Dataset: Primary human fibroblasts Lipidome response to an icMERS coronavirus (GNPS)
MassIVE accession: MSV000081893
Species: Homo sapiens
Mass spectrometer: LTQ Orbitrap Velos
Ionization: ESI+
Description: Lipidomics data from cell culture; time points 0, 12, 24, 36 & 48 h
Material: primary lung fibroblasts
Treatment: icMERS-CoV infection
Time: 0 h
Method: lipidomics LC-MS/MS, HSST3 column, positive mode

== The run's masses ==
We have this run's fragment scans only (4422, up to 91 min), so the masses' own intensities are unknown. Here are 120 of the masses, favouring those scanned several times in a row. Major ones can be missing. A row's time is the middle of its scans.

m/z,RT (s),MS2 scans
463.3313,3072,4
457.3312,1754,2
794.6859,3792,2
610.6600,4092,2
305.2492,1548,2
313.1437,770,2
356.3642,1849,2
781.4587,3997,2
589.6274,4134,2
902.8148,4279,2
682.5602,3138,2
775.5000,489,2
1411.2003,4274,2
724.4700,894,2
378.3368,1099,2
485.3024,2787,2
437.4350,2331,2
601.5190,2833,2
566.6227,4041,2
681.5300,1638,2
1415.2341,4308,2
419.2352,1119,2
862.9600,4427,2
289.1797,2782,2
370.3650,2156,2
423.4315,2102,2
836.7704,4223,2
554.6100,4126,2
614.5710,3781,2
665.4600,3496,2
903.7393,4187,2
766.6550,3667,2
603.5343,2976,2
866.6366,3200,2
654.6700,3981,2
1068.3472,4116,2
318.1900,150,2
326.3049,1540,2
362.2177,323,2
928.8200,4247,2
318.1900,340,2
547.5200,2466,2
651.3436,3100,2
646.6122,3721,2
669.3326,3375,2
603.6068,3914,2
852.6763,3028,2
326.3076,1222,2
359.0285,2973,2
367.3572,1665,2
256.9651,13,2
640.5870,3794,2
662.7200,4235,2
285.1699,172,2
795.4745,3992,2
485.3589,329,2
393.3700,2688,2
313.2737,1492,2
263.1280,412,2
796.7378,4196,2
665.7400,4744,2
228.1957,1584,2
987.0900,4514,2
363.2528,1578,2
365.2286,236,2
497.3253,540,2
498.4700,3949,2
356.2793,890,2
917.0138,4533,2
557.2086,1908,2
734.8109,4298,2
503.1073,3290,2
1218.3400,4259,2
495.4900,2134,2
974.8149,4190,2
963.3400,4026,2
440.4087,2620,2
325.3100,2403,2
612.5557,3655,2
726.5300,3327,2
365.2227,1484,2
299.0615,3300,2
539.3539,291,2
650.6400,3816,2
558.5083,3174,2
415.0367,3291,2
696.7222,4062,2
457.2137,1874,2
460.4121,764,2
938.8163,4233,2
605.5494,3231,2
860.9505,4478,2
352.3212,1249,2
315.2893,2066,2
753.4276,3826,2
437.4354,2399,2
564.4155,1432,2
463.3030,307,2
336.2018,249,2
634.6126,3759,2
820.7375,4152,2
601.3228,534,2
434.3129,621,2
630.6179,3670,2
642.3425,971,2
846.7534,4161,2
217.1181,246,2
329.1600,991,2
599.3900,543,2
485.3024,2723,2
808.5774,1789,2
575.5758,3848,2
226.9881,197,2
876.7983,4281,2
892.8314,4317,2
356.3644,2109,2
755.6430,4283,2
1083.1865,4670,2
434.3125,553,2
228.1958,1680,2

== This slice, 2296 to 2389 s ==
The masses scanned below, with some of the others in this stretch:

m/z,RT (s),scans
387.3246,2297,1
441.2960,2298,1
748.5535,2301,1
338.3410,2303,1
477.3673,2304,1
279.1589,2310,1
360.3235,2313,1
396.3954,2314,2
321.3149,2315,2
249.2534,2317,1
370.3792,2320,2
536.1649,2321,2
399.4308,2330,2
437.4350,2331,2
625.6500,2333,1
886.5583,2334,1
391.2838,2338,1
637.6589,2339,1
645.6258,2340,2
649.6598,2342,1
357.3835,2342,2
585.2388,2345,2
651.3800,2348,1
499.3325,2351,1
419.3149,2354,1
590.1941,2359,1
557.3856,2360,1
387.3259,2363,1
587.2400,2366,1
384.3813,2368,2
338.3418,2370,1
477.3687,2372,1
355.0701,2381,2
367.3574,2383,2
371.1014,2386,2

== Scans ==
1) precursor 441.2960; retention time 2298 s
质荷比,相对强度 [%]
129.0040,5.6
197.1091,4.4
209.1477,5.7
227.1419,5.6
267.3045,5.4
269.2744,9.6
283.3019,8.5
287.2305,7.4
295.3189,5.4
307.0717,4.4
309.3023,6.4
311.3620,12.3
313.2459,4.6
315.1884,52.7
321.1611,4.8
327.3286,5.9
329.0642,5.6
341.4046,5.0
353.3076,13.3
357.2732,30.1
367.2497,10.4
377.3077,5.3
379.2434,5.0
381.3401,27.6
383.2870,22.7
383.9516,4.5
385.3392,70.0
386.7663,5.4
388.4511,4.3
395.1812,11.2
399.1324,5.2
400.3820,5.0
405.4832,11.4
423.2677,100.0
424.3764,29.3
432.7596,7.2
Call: Tentative composition C26H42NaO4+. A better scan would help confirm this.

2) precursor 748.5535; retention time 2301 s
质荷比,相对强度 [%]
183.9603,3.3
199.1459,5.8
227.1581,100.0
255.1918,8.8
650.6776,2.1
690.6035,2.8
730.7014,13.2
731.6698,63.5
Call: Tentative composition C40H79NO9P+. A better scan would help confirm this.

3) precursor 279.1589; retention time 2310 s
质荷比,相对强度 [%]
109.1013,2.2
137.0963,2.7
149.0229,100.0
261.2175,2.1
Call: Tentatively Dibutyl phthalate, CCCCOC(=O)c1ccccc1C(=O)OCCCC or a related isomer (C16H22O4, [M+H]+).

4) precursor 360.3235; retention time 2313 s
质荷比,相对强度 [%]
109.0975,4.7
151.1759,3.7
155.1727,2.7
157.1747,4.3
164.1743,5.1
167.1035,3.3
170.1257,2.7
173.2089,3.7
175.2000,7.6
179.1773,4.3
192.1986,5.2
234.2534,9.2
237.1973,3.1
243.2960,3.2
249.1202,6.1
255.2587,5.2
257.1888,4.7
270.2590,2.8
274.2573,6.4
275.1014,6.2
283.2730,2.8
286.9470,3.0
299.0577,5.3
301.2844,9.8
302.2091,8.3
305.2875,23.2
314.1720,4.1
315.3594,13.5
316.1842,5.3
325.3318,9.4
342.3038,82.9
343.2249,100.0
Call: Tentative composition C22H43NNaO+. Another ion of the same compound would help confirm this.

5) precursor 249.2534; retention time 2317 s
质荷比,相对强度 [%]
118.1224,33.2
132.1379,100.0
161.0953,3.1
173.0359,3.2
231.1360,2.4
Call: Low-mass fragments fit 132.1379 C7H18NO+, 118.1224 C6H16NO+. No formula scored well. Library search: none.

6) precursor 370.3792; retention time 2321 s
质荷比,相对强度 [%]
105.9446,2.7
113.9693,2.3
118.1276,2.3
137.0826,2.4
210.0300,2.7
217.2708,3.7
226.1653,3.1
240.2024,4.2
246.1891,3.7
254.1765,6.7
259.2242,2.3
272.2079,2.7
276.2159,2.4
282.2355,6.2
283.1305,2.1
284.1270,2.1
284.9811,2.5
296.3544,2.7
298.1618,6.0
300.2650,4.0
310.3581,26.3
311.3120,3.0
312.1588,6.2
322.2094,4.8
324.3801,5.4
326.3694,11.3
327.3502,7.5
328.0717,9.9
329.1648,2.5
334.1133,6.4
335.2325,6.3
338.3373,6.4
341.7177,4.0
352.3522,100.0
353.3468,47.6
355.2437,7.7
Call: Tentative composition C22H48N3O+. A better scan would help confirm this. Some main peaks are unassigned, so the spectrum may be mixed.

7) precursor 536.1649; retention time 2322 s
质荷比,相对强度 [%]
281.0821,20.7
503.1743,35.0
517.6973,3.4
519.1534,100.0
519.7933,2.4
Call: Likely siloxane background ion. A better scan would help confirm this.

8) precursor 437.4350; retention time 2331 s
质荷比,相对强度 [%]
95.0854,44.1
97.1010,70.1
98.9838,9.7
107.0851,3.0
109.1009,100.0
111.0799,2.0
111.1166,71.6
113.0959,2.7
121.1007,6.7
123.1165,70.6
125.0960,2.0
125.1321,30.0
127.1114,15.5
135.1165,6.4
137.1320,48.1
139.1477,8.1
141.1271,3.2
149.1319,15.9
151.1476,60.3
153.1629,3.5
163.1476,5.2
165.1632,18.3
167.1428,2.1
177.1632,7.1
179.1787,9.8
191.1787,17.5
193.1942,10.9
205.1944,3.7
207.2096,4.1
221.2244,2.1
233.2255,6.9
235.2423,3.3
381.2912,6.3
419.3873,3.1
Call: Ion C29H57O2+, likely [M+H]+ of C29H56O2; structure open.

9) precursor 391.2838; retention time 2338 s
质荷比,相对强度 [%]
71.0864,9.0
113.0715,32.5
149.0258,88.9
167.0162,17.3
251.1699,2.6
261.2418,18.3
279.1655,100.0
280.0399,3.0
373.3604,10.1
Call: Ion formula C24H39O4+; adduct and structure open. Some main peaks are unassigned, so the spectrum may be mixed.

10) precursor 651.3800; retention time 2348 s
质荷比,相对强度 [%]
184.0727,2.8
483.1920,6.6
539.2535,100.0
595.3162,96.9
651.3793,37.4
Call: Mass differences fit C4H8 to 595.3162. Ranked ion formulas (unconfirmed): C39H56O6P+, score 0.27. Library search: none.

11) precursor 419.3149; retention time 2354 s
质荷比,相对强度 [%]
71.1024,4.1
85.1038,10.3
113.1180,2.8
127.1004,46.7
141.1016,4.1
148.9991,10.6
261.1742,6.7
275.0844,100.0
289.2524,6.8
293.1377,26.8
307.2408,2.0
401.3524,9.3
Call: Tentative composition C26H43O4+. A better scan would help confirm this. Some main peaks are unassigned, so the spectrum may be mixed.

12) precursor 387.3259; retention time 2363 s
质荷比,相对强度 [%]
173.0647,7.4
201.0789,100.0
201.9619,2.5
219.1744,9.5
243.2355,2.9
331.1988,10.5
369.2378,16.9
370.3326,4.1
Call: Tentative composition C24H44NaO2+. Another ion of the same compound would help confirm this.

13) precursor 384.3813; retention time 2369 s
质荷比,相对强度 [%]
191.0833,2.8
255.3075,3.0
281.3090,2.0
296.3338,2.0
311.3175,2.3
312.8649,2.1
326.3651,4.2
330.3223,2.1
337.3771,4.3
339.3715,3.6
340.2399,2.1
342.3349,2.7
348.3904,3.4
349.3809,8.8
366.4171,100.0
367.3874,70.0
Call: Tentative composition C24H50NO2+. A better scan would help confirm this. Some main peaks are unassigned, so the spectrum may be mixed.

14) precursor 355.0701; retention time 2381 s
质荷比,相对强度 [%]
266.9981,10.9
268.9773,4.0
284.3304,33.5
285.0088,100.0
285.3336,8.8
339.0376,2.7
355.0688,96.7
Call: Likely siloxane background ion.

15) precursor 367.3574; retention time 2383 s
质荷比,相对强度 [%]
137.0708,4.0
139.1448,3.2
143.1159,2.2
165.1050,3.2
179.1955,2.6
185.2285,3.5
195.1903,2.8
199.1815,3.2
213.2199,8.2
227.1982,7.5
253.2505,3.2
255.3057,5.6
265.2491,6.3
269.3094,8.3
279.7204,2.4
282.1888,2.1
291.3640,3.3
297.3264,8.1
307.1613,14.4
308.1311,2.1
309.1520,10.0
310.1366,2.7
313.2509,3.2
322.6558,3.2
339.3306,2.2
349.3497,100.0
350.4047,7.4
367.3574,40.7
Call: Tentative composition C24H47O2+.

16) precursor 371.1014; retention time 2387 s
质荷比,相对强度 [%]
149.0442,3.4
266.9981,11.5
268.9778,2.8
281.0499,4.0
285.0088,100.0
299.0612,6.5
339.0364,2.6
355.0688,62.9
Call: Likely siloxane background ion. A better scan would help confirm this.

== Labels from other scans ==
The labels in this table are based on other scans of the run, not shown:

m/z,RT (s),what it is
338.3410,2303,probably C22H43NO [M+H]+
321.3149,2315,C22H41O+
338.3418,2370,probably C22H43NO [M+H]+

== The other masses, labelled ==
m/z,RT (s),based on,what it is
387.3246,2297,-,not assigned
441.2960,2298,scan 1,tentatively C26H42NaO4+
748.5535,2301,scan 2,tentatively C40H79NO9P+
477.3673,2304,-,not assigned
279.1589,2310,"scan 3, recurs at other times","tentatively Dibutyl phthalate or an isomer, C16H22O4 [M+H]+, usually a lab contaminant (perhaps background, or a peak's tail)"
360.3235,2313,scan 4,tentatively C22H43NNaO+
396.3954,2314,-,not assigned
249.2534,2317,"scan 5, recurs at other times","not assigned (perhaps background, or a peak's tail)"
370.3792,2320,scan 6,tentatively C22H48N3O+ (the spectrum may be mixed)
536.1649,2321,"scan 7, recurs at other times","probably a siloxane background ion (perhaps background, or a peak's tail)"
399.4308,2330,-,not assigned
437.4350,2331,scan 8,probably C29H56O2 [M+H]+
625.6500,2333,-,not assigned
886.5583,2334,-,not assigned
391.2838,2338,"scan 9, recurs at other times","probably C24H39O4+ (the spectrum may be mixed) (perhaps background, or a peak's tail)"
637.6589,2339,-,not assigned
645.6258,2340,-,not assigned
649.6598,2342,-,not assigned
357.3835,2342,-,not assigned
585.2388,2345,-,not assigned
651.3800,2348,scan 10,not assigned
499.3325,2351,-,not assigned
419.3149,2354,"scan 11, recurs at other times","tentatively C26H43O4+ (the spectrum may be mixed) (perhaps background, or a peak's tail)"
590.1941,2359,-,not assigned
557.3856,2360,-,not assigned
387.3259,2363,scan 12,tentatively C24H44NaO2+
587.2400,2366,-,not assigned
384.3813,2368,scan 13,tentatively C24H50NO2+ (the spectrum may be mixed)
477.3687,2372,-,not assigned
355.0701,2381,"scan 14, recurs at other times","probably a siloxane background ion (perhaps background, or a peak's tail)"
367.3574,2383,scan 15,tentatively C24H47O2+
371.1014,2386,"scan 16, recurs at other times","probably a siloxane background ion (perhaps background, or a peak's tail)"